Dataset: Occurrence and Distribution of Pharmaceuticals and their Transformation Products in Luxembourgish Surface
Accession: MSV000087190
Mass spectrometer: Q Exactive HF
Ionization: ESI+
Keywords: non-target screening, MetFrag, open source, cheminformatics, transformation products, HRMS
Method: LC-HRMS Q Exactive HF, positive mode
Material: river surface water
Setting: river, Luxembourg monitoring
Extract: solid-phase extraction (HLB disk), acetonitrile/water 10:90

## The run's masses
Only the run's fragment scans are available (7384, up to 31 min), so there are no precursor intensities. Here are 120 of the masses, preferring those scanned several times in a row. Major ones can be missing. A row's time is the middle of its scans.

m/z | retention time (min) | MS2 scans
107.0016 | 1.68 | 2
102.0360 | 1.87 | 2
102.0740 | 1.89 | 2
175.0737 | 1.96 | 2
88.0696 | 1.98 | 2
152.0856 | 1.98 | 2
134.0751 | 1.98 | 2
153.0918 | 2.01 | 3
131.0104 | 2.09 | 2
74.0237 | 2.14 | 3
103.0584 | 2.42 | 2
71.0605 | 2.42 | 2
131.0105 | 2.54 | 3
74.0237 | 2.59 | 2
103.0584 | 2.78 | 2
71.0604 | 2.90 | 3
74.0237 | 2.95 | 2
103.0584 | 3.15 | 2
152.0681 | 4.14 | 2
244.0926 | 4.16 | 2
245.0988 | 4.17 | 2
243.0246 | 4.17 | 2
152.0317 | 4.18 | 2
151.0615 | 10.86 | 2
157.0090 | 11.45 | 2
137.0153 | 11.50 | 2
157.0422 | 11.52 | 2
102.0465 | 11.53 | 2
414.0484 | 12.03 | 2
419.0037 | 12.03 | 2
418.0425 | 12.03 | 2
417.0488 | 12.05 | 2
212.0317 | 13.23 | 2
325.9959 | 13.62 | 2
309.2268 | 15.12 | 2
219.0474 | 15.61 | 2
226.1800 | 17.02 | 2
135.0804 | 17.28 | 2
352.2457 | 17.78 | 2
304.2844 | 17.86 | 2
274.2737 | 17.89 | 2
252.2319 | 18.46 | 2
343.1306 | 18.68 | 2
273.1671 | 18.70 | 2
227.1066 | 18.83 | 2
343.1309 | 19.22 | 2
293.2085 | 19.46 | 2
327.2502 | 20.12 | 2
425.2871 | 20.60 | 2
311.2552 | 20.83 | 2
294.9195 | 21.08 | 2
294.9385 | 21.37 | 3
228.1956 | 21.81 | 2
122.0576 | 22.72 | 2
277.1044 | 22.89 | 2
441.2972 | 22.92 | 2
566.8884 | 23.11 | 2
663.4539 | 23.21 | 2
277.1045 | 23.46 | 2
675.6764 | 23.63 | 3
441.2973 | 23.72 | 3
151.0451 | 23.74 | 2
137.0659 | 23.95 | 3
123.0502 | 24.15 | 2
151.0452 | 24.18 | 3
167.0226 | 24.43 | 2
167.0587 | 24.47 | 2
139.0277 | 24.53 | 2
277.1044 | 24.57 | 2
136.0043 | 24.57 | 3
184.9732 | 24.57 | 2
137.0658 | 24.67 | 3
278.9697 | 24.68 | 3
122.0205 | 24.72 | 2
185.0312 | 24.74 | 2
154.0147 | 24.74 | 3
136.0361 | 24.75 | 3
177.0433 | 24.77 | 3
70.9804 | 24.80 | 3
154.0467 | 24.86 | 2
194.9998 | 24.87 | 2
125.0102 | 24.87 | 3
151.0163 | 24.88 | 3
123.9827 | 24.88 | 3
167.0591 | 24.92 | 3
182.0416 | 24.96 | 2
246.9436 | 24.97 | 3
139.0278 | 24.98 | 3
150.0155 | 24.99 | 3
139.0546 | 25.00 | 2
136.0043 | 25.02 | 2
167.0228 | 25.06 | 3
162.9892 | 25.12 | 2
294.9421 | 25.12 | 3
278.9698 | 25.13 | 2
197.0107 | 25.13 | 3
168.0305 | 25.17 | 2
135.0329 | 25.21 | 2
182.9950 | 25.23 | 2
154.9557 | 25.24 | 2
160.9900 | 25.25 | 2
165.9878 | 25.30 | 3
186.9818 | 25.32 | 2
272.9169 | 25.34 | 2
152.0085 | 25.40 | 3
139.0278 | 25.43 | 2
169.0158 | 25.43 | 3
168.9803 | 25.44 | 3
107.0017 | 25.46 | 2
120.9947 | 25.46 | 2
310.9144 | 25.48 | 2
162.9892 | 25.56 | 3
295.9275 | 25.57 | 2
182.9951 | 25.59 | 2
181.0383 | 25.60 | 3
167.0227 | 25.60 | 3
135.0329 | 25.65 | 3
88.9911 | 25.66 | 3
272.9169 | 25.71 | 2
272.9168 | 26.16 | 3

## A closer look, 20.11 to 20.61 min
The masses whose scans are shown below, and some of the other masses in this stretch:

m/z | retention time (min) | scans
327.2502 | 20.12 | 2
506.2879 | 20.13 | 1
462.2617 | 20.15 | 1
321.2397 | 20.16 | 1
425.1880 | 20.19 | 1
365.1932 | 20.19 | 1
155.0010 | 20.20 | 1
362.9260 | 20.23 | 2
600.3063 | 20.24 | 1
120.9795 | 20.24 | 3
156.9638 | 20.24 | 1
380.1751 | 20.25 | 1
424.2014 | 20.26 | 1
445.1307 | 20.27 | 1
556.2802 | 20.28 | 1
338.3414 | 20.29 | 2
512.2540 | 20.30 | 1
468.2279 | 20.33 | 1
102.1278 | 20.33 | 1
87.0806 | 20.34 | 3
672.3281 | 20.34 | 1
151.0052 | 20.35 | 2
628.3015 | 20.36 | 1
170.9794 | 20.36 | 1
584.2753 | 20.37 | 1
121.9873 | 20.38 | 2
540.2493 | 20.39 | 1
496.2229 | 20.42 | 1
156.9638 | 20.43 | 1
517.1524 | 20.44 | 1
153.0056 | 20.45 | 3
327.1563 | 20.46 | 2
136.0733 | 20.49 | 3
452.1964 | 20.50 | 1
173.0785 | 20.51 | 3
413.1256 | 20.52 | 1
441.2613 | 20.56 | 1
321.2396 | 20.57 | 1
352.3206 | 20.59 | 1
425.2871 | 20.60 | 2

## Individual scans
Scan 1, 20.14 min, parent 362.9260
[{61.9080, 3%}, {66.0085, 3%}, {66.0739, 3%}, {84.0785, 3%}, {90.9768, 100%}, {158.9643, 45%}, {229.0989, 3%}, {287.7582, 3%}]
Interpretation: Reads as salt cluster ion. This scan alone may not settle the call. Estimated probability 0.92.

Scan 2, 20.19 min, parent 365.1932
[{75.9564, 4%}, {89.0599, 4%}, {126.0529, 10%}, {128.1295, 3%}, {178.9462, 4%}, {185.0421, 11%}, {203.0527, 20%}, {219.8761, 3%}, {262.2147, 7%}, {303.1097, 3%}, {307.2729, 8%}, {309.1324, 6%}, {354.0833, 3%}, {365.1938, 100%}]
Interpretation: Tentative composition C18H30NaO6+. This scan alone may not settle the call.

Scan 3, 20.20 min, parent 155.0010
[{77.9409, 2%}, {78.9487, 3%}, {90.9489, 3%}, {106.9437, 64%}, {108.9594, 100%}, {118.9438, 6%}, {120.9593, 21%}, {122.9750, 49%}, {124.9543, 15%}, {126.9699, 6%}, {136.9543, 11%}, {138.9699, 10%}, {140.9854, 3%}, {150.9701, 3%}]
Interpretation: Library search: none. No formula scored well. Losses from the precursor: CH4O to 122.9750, C2H6O to 108.9594.

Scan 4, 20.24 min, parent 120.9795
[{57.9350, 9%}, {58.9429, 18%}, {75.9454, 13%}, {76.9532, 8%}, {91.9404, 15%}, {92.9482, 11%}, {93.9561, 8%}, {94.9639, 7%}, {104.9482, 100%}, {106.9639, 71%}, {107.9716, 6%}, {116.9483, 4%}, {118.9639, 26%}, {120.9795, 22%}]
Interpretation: Reads as inorganic or metal-containing ion. Estimated probability 0.80.

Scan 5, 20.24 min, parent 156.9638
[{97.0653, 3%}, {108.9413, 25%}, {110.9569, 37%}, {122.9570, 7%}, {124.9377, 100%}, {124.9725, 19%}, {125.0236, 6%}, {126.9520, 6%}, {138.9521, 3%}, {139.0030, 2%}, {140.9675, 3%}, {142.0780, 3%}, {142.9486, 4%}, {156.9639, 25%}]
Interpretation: Reads as inorganic or metal-containing ion. Estimated probability 0.80.

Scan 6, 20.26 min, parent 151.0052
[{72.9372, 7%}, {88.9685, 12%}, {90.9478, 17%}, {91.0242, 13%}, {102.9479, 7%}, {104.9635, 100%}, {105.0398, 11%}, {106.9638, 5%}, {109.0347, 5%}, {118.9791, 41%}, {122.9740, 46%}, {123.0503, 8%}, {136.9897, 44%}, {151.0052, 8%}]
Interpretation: Reads as iron adduct ion (FeC3H11O3+). Estimated probability 0.97.

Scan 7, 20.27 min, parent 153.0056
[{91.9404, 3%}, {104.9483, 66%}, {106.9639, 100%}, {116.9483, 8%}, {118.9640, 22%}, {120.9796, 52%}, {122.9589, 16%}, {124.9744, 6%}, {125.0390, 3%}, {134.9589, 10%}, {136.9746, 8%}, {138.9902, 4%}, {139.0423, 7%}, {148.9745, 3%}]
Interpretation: Reads as inorganic or metal-containing ion. Estimated probability 0.80.

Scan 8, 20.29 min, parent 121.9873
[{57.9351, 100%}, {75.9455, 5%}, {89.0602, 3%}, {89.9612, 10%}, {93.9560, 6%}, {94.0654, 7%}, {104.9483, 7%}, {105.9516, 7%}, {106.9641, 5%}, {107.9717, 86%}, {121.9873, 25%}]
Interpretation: Reads as inorganic or metal-containing ion. Estimated probability 0.80.

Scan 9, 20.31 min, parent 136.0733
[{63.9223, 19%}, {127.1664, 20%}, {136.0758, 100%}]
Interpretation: Tentative composition C6H11NNaO+. This ion alone may not settle the call.

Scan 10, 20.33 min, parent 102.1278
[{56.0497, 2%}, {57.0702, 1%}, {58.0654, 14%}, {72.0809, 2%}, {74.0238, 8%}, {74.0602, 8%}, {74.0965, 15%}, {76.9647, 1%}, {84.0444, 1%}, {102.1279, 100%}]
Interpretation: Likely formula C6H15N ([M+H]+, ion C6H16N+). Estimated probability 0.98. Likely class: Organonitrogen compounds.
Fragment ions:
- m/z 102.1279 precursor
- m/z 74.0965 C4H12N+ (C2H4 lost)
- m/z 72.0809 C4H10N+ (C2H6 lost)
- m/z 58.0654 C3H8N+ (C3H8 lost)
- m/z 57.0702 C4H9+ (C2H7N lost)
Ranked candidates for C6H15N [M+H]+:
- Triethylamine, CCN(CC)CC, p=0.57
- hexylamine, CCCCCCN, p=0.04
- not listed, p=0.39

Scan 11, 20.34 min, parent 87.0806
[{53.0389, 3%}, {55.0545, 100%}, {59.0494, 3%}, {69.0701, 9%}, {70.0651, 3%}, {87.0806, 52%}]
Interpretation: Likely formula C5H10O ([M+H]+, ion C5H11O+). Estimated probability 1.00.
Fragment ions:
- m/z 87.0806 precursor
- m/z 69.0701 C5H9+ (H2O lost)
- m/z 55.0545 C4H7+ (CH4O lost)
Ranked candidates for C5H10O [M+H]+:
- Pentanal, CCCCC=O, p=0.06
- 2-Pentanone, CCCC(C)=O, p=0.05
- Isovaleraldehyde, CC(C)CC=O, p=0.05
- not listed, p=0.84

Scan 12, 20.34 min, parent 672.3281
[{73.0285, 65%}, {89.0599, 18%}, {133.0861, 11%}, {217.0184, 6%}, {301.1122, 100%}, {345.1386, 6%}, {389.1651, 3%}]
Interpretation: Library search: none. Candidate ion formulas, none certain: C32H50NO14+ 0.12. Fragments with one fitting formula: 89.0599 C4H9O2+, 73.0285 C3H5O2+. Commonly read as 89.0599 (polyethylene glycol unit), though other structures fit.

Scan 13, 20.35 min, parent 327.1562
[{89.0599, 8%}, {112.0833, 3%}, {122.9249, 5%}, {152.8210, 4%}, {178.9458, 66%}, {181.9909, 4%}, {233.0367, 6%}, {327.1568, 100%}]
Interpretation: Tentative composition C18H24NaO4+. This ion alone may not settle the call.

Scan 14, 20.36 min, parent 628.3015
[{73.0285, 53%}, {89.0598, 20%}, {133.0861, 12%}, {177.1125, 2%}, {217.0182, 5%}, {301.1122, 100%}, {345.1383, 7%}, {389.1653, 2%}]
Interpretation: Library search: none. Candidate ion formulas, none certain: C30H46NO13+ 0.12. Fragments with one fitting formula: 89.0598 C4H9O2+, 73.0285 C3H5O2+. Commonly read as 89.0598 (polyethylene glycol unit), though other structures fit.

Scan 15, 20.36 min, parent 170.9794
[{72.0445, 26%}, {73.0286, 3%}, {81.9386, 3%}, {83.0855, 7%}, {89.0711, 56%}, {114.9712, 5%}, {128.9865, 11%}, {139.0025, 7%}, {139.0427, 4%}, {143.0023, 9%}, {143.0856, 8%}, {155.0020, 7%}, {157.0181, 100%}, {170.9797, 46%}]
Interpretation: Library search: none. No formula scored well.

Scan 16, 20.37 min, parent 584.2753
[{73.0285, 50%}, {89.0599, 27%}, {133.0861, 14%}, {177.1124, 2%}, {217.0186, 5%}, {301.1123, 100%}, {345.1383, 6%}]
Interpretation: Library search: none. No formula scored well. Fragments with one fitting formula: 89.0599 C4H9O2+, 73.0285 C3H5O2+. Commonly read as 89.0599 (polyethylene glycol unit), though other structures fit.

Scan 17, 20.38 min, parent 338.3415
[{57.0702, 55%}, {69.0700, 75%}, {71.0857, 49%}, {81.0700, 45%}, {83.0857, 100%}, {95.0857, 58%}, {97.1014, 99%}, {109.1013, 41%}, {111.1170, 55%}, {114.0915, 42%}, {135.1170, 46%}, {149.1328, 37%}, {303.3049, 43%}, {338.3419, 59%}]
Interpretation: Likely formula C22H43NO ([M+H]+, ion C22H44NO+). Estimated probability 0.95.
Fragment ions:
- m/z 338.3419 precursor
- m/z 303.3049 C22H39+ (H2O + NH3 lost)
- m/z 149.1328 C11H17+
- m/z 135.1170 C10H15+
- m/z 114.0915 C6H12NO+
- m/z 111.1170 C8H15+
- m/z 109.1013 C8H13+
- m/z 97.1014 C7H13+
- m/z 95.0857 C7H11+
- m/z 83.0857 C6H11+
- m/z 81.0700 C6H9+
- m/z 71.0857 C5H11+
- m/z 69.0700 C5H9+
- m/z 57.0702 C4H9+

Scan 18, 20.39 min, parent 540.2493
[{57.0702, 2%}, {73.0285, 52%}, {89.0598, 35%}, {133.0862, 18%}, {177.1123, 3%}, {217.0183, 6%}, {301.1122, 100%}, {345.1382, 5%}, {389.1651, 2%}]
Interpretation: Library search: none. No formula scored well. Fragments with one fitting formula: 89.0598 C4H9O2+, 73.0285 C3H5O2+. Commonly read as 89.0598 (polyethylene glycol unit), though other structures fit.

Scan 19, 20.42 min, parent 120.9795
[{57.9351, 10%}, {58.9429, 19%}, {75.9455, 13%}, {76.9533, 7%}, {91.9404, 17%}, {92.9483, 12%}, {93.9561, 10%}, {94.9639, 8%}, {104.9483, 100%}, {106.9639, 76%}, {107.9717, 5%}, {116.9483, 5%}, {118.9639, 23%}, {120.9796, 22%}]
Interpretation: Reads as inorganic or metal-containing ion. Estimated probability 0.80.

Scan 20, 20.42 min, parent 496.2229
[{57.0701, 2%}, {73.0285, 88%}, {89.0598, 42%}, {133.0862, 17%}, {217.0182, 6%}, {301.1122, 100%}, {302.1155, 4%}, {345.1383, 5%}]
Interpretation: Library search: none. No formula scored well. Fragments with one fitting formula: 89.0598 C4H9O2+, 73.0285 C3H5O2+. Commonly read as 89.0598 (polyethylene glycol unit), though other structures fit.

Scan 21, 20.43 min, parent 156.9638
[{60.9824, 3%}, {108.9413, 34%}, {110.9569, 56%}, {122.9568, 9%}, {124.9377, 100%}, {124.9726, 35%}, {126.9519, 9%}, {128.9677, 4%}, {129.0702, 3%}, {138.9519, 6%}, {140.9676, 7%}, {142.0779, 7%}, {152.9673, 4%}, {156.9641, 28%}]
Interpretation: Reads as inorganic or metal-containing ion. Estimated probability 0.80.

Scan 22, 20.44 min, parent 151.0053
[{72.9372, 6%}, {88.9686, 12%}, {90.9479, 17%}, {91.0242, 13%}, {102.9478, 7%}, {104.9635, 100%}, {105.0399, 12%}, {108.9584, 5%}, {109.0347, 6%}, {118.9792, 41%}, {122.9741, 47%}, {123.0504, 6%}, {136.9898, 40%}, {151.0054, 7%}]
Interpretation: Reads as iron adduct ion (FeC3H11O3+). Estimated probability 0.97.

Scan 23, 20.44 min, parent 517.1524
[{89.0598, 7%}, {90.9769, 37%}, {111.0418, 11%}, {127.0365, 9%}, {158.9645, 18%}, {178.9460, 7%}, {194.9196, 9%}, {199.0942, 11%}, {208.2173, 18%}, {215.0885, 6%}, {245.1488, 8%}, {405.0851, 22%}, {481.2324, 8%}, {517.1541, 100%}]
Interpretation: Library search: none. No formula scored well. Fragments with one fitting formula: 89.0598 C4H9O2+. Commonly read as 89.0598 (polyethylene glycol unit), though other structures fit.

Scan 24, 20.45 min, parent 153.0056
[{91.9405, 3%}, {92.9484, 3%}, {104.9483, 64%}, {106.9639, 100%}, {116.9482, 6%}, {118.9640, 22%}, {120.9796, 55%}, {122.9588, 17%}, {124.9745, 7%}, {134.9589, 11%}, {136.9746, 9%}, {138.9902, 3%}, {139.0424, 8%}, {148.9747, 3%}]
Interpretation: Reads as inorganic or metal-containing ion. Estimated probability 0.80.

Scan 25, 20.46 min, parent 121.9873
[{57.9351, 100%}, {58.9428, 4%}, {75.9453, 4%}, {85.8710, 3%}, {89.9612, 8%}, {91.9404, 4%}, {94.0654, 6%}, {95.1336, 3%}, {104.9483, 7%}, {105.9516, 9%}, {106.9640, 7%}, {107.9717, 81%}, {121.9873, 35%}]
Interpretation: Reads as inorganic or metal-containing ion. Estimated probability 0.80.

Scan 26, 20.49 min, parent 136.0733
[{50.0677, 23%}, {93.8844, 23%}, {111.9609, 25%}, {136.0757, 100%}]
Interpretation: Tentative composition C6H11NNaO+.

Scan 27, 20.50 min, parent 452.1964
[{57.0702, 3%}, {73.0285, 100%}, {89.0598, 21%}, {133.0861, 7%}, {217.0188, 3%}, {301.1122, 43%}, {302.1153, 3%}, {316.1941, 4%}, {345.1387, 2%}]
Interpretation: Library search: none. Candidate ion formulas, none certain: C19H36NO7P2+ 0.39. Fragments with one fitting formula: 89.0598 C4H9O2+, 73.0285 C3H5O2+. Commonly read as 89.0598 (polyethylene glycol unit), though other structures fit.

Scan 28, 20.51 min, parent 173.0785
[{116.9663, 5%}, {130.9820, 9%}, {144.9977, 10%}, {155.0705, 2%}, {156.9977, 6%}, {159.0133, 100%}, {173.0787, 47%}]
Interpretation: Tentative composition C6H14NaO4+. This ion alone may not settle the call. Some main peaks are unassigned, so the spectrum may be mixed.

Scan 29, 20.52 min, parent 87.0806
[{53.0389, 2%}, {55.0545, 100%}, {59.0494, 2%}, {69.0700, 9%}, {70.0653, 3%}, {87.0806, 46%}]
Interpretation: Likely formula C5H10O ([M+H]+, ion C5H11O+). Estimated probability 1.00.
Fragment ions:
- m/z 87.0806 precursor
- m/z 69.0700 C5H9+ (H2O lost)
- m/z 55.0545 C4H7+ (CH4O lost)
Ranked candidates for C5H10O [M+H]+:
- Pentanal, CCCCC=O, p=0.06
- 2-Pentanone, CCCC(C)=O, p=0.05
- Isovaleraldehyde, CC(C)CC=O, p=0.05
- not listed, p=0.84

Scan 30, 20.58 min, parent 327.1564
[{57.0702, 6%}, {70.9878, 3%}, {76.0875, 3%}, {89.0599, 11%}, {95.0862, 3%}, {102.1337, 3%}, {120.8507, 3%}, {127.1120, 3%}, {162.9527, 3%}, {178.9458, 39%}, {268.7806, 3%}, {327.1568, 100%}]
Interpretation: Tentative composition C18H24NaO4+. This scan alone may not settle the call.

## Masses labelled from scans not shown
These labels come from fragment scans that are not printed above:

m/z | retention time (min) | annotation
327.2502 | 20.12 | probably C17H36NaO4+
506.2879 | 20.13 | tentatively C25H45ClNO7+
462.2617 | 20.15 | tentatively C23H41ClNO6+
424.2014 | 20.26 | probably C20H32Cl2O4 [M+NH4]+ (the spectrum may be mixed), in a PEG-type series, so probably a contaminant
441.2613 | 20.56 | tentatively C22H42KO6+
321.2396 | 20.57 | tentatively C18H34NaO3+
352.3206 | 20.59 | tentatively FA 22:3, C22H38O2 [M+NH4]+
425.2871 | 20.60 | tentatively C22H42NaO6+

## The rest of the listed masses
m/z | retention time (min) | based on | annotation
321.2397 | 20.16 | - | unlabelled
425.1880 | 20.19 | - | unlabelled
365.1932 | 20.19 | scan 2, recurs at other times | tentatively C18H30NaO6+ (perhaps background, or a peak's tail)
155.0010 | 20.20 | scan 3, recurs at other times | unlabelled (perhaps background, or a peak's tail)
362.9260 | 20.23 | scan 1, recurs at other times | probably a salt cluster ion (perhaps background, or a peak's tail)
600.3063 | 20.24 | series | probably a PEG-type polymer or detergent, in a series with steps of C2H4O
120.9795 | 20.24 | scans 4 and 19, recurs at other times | probably an inorganic or metal-containing ion (perhaps background, or a peak's tail)
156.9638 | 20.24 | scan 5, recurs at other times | probably an inorganic or metal-containing ion (perhaps background, or a peak's tail)
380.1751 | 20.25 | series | probably a PEG-type polymer or detergent, in a series with steps of C2H4O
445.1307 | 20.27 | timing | probably [M+K]+ of the molecule that gives 424.2014 (C20H32Cl2O4), in a PEG-type series, so probably a contaminant
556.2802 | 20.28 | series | probably a PEG-type polymer or detergent, in a series with steps of C2H4O
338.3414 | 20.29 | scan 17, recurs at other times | probably C22H43NO [M+H]+ (perhaps background, or a peak's tail)
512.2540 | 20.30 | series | probably a PEG-type polymer or detergent, in a series with steps of C2H4O
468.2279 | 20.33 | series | probably a PEG-type polymer or detergent, in a series with steps of C2H4O
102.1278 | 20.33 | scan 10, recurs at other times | probably C6H15N [M+H]+ (perhaps background, or a peak's tail)
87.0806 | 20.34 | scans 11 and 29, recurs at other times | probably C5H10O [M+H]+ (perhaps background, or a peak's tail)
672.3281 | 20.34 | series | probably a PEG-type polymer or detergent, in a series with steps of C2H4O
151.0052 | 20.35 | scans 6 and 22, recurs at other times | probably an iron adduct ion (perhaps background, or a peak's tail)
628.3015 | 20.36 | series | probably a PEG-type polymer or detergent, in a series with steps of C2H4O
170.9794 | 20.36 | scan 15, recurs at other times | unlabelled (perhaps background, or a peak's tail)
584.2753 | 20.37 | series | probably a PEG-type polymer or detergent, in a series with steps of C2H4O
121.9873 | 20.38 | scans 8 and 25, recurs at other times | probably an inorganic or metal-containing ion (perhaps background, or a peak's tail)
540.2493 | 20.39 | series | probably a PEG-type polymer or detergent, in a series with steps of C2H4O
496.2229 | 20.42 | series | probably a PEG-type polymer or detergent, in a series with steps of C2H4O
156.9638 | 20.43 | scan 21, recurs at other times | probably an inorganic or metal-containing ion (perhaps background, or a peak's tail)
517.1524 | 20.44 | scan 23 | unlabelled
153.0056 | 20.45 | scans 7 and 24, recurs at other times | probably an inorganic or metal-containing ion (perhaps background, or a peak's tail)
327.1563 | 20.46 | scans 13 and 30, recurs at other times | tentatively C18H24NaO4+ (perhaps background, or a peak's tail)
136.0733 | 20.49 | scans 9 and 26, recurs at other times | tentatively C6H11NNaO+ (perhaps background, or a peak's tail)
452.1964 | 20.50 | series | probably a PEG-type polymer or detergent, in a series with steps of C2H4O
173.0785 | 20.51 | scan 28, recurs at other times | tentatively C6H14NaO4+ (the spectrum may be mixed) (perhaps background, or a peak's tail)
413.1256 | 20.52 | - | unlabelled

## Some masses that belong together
- At 20.26 min, 2 masses probably come from one molecule, C20H32Cl2O4, in a PEG-type series, so probably a contaminant: 424.2014 [M+NH4]+ and 445.1307 [M+K]+.